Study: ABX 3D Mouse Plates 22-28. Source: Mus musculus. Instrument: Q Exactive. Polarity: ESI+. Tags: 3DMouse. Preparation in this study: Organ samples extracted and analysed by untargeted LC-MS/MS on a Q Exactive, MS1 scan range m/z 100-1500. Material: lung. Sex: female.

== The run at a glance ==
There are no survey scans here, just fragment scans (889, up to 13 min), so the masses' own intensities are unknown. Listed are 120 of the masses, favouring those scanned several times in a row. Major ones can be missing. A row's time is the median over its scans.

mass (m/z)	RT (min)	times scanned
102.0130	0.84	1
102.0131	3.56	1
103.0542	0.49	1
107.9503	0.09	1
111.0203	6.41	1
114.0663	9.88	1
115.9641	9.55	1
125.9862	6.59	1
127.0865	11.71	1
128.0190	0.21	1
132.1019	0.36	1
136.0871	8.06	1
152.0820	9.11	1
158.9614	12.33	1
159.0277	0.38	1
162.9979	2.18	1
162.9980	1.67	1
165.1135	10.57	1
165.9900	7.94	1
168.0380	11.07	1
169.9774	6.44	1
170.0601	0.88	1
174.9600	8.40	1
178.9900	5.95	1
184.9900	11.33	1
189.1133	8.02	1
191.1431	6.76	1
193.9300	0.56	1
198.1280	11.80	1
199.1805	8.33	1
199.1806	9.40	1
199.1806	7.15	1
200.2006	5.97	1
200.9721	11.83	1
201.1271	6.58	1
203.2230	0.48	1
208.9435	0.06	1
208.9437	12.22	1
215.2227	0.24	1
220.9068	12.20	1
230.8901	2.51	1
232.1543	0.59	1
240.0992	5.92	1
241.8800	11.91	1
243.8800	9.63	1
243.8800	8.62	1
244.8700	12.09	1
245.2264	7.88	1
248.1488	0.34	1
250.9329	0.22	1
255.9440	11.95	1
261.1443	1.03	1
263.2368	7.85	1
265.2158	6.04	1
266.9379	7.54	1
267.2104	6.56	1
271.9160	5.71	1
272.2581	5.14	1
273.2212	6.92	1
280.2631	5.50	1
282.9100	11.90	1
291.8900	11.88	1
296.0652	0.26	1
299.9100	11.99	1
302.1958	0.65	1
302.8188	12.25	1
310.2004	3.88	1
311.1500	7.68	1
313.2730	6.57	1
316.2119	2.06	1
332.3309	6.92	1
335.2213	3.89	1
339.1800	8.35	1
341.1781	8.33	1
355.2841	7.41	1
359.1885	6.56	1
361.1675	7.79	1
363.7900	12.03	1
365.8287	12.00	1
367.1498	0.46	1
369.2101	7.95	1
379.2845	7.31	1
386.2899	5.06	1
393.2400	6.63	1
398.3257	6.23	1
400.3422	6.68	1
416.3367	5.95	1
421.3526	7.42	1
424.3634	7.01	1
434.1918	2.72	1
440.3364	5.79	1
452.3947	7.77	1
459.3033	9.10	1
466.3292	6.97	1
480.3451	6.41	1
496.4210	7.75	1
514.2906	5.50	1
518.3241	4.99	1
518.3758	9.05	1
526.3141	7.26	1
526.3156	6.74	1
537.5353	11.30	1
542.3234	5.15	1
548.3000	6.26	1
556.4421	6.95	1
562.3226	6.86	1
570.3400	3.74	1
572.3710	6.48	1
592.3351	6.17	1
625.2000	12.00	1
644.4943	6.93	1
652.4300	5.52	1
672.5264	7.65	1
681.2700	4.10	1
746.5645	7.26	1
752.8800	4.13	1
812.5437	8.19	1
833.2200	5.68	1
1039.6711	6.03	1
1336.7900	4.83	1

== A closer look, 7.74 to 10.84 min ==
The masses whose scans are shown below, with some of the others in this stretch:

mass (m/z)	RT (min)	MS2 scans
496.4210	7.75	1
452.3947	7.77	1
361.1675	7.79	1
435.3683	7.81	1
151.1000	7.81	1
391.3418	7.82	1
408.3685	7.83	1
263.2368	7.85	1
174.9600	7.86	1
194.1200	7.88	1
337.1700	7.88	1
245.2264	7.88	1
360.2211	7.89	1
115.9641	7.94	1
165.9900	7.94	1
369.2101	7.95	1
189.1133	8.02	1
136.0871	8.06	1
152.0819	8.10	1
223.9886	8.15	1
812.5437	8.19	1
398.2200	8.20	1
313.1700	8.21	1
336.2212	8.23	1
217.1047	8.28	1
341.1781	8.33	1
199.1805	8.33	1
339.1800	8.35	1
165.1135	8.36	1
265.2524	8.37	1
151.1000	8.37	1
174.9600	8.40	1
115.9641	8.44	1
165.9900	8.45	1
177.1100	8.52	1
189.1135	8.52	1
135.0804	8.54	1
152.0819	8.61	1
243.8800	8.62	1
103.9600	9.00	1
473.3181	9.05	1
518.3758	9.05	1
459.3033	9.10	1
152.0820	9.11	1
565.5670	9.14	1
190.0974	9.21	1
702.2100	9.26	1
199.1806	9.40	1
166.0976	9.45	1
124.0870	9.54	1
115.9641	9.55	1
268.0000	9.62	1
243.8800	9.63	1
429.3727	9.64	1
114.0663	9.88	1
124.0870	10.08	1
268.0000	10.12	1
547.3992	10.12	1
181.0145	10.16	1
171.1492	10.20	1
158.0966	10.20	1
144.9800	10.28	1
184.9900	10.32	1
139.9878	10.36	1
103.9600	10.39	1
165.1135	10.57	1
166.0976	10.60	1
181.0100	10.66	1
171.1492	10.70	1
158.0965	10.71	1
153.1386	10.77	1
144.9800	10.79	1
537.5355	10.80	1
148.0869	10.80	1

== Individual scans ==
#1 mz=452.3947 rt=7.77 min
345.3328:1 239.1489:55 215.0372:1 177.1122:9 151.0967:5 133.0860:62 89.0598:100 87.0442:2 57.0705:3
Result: [M+NH4]+ of C24H50O6; probably CCCCCCCCCCCCCCOCCOCCOCCOCCOCCO or a near isomer. Likely class: Organooxygen compounds.
Assigned peaks:
151.0967 = C6H15O4+
239.1489 = C10H23O6+

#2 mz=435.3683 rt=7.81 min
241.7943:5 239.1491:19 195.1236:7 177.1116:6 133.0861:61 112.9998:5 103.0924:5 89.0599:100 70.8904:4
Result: Comes out with scan 1, and the two masses fit one molecule, C24H50O6, as [M+NH4]+ there and [M+H]+ here. [M+H]+ of C24H50O6; a weak lead is CCCCCCCCCCCCCCOCCOCCOCCOCCOCCO or something close to it. Likely class: Organooxygen compounds.
Assigned peaks:
195.1236 = C8H19O5+
239.1491 = C10H23O6+

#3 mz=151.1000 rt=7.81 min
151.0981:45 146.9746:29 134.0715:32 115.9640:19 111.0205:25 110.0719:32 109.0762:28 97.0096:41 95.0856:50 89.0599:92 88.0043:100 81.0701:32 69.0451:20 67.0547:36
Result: By mass alone: 134.0715 C7H8N3+, 95.0856 C7H11+, 81.0701 C6H9+, 69.0451 C3H5N2+. No formula scored well. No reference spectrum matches.

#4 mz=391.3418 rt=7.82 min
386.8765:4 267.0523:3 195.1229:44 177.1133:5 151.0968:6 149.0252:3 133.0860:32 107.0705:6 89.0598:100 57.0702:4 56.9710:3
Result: [M+H]+ of C22H46O5; probably 2-[2-[2-(2-tetradecoxyethoxy)ethoxy]ethoxy]ethanol, CCCCCCCCCCCCCCOCCOCCOCCOCCO or a near isomer. Likely class: Organooxygen compounds.
Assigned peaks:
107.0705 = C4H11O3+
151.0968 = C6H15O4+
195.1229 = C8H19O5+

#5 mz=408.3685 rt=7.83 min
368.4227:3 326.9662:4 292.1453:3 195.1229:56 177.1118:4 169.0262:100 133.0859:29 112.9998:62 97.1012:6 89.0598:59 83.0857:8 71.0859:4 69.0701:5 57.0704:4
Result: Appears at about the same time as scan 4, and the two masses fit one molecule, C22H46O5, as [M+H]+ there and [M+NH4]+ here. That would make the ion C22H50NO5+.

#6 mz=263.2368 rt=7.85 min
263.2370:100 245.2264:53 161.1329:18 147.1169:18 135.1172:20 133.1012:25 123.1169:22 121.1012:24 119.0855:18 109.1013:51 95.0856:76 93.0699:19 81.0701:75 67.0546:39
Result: Ion formula C18H31O+; adduct and structure open. Likely class: Fatty Acyls.
Assigned peaks:
67.0546 = C5H7+
81.0701 = C6H9+
93.0699 = C7H9+
95.0856 = C7H11+
109.1013 = C8H13+
119.0855 = C9H11+
121.1012 = C9H13+
123.1169 = C9H15+
133.1012 = C10H13+
135.1172 = C10H15+
147.1169 = C11H15+
161.1329 = C12H17+
245.2264 = C18H29+ loss of H2O
263.2370 = C18H31O+ precursor

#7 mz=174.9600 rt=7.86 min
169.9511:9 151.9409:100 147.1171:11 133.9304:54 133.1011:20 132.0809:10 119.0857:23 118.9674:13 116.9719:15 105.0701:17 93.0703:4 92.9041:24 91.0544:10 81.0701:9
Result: Likely inorganic or metal-containing ion. This scan alone may not settle the call.

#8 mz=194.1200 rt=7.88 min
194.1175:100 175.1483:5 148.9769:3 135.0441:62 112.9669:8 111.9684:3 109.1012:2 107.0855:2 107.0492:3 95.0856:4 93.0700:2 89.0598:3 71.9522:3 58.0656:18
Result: Ion C11H16NO2+, likely [M+H]+ of C11H15NO2; structure open.
Structure candidates for C11H15NO2 [M+H]+, most likely first:
Butyl 4-aminobenzoate, CCCCOC(=O)c1ccc(N)cc1, p=0.35
pentyl pyridine-4-carboxylate, CCCCCOC(=O)c1ccncc1, p=0.04
not listed, p=0.61
Assigned peaks:
58.0656 = C3H8N+
95.0856 = C7H11+ loss of C4H5NO2
107.0492 = C7H7O+ loss of C4H9NO
135.0441 = C8H7O2+ loss of C3H9N
194.1175 = C11H16NO2+ precursor

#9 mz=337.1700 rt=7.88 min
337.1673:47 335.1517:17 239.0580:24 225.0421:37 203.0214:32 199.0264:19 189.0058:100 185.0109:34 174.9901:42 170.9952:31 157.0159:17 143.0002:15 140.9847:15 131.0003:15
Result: Probably not a sample metabolite as such: nickel adduct ion, NiC15H35O2S+.

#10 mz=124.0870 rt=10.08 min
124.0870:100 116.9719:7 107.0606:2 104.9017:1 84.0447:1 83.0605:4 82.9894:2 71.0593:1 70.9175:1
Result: Tentative composition C6H10N3+.

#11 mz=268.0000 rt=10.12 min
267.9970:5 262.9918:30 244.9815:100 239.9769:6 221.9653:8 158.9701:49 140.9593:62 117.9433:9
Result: Likely inorganic or metal-containing ion.

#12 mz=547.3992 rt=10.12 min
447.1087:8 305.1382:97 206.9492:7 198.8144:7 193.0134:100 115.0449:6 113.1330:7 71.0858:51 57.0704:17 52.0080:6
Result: Ion C33H55O6+, likely [M+H]+ of C33H54O6; structure open. Likely class: Benzene and substituted derivatives.
Assigned peaks:
57.0704 = C4H9+
71.0858 = C5H11+
113.1330 = C8H17+
193.0134 = C9H5O5+
305.1382 = C17H21O5+

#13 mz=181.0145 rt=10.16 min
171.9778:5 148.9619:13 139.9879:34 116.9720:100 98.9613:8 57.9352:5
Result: Likely inorganic or metal-containing ion.

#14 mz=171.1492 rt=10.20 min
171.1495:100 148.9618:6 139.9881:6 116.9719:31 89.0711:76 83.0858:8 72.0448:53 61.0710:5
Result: [M+H]+ of C9H18N2O; best candidate, uncertain: 3-Cyclohexyl-1,1-dimethylurea, CN(C)C(=O)NC1CCCCC1.
Structure candidates for C9H18N2O [M+H]+, most likely first:
3-Cyclohexyl-1,1-dimethylurea, CN(C)C(=O)NC1CCCCC1, p=0.57
not listed, p=0.43
Assigned peaks:
72.0448 = C3H6NO+ loss of C6H13N
83.0858 = C6H11+ loss of C3H8N2O
89.0711 = C3H9N2O+ loss of C6H10
171.1495 = C9H19N2O+ precursor

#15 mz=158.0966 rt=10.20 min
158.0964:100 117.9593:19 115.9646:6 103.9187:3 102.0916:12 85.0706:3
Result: Likely inorganic or metal-containing ion. This scan alone may not settle the call.

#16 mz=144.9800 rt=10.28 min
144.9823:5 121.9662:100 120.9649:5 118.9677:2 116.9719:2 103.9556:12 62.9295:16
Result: Likely inorganic or metal-containing ion.

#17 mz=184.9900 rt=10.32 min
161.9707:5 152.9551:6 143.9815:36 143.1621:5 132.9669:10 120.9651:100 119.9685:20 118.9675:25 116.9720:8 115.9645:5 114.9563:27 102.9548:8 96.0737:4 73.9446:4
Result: Likely inorganic or metal-containing ion.

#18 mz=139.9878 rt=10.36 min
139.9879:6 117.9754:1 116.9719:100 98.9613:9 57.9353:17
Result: Likely inorganic or metal-containing ion.

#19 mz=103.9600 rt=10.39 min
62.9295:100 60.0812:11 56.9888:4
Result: Likely inorganic or metal-containing ion. This scan alone may not settle the call.

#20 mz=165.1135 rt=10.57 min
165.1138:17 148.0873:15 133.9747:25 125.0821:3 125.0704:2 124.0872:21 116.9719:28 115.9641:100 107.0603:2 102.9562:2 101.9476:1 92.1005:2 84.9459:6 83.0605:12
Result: Tentative composition C8H13N4+. This scan alone may not settle the call. Some main peaks are unassigned, so the spectrum may be mixed.

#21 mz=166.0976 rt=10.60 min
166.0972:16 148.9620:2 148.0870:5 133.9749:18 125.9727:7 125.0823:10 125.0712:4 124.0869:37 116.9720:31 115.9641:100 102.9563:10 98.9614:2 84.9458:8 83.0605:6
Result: Ion formula C8H12N3O+; adduct and structure open. This scan alone may not settle the call. Some main peaks are unassigned, so the spectrum may be mixed.

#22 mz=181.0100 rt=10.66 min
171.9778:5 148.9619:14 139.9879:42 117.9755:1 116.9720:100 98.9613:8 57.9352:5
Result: Likely inorganic or metal-containing ion.

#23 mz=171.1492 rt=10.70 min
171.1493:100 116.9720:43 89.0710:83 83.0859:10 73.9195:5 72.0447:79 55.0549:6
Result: [M+H]+ of C9H18N2O; best candidate, uncertain: 3-Cyclohexyl-1,1-dimethylurea, CN(C)C(=O)NC1CCCCC1.
Structure candidates for C9H18N2O [M+H]+, most likely first:
3-Cyclohexyl-1,1-dimethylurea, CN(C)C(=O)NC1CCCCC1, p=0.57
not listed, p=0.43
Assigned peaks:
55.0549 = C4H7+
72.0447 = C3H6NO+ loss of C6H13N
83.0859 = C6H11+ loss of C3H8N2O
89.0710 = C3H9N2O+ loss of C6H10
171.1493 = C9H19N2O+ precursor

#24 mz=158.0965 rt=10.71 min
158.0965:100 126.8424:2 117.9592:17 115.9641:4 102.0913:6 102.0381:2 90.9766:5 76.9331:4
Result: Likely inorganic or metal-containing ion. This scan alone may not settle the call.

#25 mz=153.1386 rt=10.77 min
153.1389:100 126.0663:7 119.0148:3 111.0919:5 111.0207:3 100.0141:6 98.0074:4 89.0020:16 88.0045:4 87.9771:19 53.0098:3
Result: Tentative composition C9H17N2+. This scan alone may not settle the call.

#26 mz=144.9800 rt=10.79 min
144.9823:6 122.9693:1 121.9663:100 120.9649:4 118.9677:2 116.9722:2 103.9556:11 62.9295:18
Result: Likely inorganic or metal-containing ion. This scan alone may not settle the call.

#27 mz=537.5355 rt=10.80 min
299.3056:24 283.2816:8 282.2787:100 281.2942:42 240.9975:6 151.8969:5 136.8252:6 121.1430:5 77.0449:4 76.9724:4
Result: [M+H]+ of C34H68N2O2; a weak lead is N-[2-(hexadecanoylamino)ethyl]hexadecanamide, CCCCCCCCCCCCCCCC(=O)NCCNC(=O)CCCCCCCCCCCCCCC or something close to it. Likely class: Fatty Acyls.
Assigned peaks:
282.2787 = C18H36NO+
299.3056 = C18H39N2O+

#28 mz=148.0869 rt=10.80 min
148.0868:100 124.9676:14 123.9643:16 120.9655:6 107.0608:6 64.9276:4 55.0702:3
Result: Tentative composition C8H10N3+.

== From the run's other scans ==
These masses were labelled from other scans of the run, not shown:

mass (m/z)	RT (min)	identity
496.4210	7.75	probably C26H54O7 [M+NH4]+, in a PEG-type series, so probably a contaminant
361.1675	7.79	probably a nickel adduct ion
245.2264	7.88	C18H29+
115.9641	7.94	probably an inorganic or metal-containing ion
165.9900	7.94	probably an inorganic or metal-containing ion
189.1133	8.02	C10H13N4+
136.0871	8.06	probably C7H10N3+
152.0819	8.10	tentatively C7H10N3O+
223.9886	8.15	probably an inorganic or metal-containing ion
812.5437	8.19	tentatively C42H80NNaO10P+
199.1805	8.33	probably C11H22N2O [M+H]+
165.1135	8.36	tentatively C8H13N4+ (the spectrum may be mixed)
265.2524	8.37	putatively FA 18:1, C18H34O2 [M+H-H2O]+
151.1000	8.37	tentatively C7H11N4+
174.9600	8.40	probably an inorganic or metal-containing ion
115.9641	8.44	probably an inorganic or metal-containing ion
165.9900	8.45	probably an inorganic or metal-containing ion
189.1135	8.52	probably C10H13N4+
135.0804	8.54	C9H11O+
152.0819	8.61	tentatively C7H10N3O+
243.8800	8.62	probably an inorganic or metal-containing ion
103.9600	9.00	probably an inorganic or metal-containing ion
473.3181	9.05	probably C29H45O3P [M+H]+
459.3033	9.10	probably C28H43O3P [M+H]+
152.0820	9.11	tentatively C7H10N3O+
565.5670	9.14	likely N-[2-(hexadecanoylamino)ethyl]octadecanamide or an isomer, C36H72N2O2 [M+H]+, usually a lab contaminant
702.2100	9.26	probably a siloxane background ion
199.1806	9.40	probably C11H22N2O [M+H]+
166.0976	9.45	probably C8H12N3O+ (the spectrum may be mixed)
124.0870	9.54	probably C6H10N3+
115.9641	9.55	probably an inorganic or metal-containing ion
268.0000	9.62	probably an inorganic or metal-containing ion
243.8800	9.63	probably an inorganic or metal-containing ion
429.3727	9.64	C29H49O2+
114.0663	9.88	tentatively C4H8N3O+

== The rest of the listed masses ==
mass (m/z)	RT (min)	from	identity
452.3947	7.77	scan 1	likely CCCCCCCCCCCCCCOCCOCCOCCOCCOCCO or an isomer, C24H50O6 [M+NH4]+, usually a lab contaminant
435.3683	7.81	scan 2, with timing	probably [M+H]+ of the molecule that gives 452.3947 (likely CCCCCCCCCCCCCCOCCOCCOCCOCCOCCO or an isomer), usually a lab contaminant
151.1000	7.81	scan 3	unknown
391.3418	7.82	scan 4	likely 2-[2-[2-(2-tetradecoxyethoxy)ethoxy]ethoxy]ethanol or an isomer, C22H46O5 [M+H]+, usually a lab contaminant
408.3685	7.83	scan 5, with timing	probably [M+NH4]+ of the molecule that gives 391.3418 (C22H46O5), usually a lab contaminant
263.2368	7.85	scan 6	C18H31O+
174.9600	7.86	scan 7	probably an inorganic or metal-containing ion
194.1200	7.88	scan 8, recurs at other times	probably C11H15NO2 [M+H]+ (perhaps background, or a peak's tail)
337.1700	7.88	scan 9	probably a nickel adduct ion
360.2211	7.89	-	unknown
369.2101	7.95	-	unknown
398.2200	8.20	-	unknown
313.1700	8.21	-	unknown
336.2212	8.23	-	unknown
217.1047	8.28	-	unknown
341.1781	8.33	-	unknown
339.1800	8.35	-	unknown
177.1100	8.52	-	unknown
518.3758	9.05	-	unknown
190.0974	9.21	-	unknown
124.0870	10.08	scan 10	tentatively C6H10N3+
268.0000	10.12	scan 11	probably an inorganic or metal-containing ion
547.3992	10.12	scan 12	probably C33H54O6 [M+H]+
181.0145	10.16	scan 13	probably an inorganic or metal-containing ion
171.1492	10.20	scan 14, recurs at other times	tentatively 3-Cyclohexyl-1,1-dimethylurea, C9H18N2O [M+H]+ (perhaps background, or a peak's tail)
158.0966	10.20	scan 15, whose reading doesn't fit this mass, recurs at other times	unknown (perhaps background, or a peak's tail)
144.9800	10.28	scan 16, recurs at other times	probably an inorganic or metal-containing ion (perhaps background, or a peak's tail)
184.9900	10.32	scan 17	probably an inorganic or metal-containing ion
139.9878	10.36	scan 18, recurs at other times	probably an inorganic or metal-containing ion (perhaps background, or a peak's tail)
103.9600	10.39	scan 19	probably an inorganic or metal-containing ion
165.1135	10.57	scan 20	tentatively C8H13N4+ (the spectrum may be mixed)
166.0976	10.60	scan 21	probably C8H12N3O+ (the spectrum may be mixed)
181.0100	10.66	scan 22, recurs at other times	probably an inorganic or metal-containing ion (perhaps background, or a peak's tail)
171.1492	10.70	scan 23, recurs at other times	tentatively 3-Cyclohexyl-1,1-dimethylurea, C9H18N2O [M+H]+ (perhaps background, or a peak's tail)
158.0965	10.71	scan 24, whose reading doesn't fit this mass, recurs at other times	unknown (perhaps background, or a peak's tail)
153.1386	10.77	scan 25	tentatively C9H17N2+
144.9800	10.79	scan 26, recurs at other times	probably an inorganic or metal-containing ion (perhaps background, or a peak's tail)
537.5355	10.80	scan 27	tentatively N-[2-(hexadecanoylamino)ethyl]hexadecanamide or an isomer, C34H68N2O2 [M+H]+, usually a lab contaminant
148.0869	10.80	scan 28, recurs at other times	tentatively C8H10N3+ (perhaps background, or a peak's tail)

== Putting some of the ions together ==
- At 7.77 min, 2 masses probably come from one molecule, likely CCCCCCCCCCCCCCOCCOCCOCCOCCOCCO or an isomer (C24H50O6), usually a lab contaminant: 452.3947 [M+NH4]+ and 435.3683 [M+H]+.
- At 7.82 min, 2 masses probably come from one molecule, likely 2-[2-[2-(2-tetradecoxyethoxy)ethoxy]ethoxy]ethanol or an isomer (C22H46O5), usually a lab contaminant: 391.3418 [M+H]+ and 408.3685 [M+NH4]+.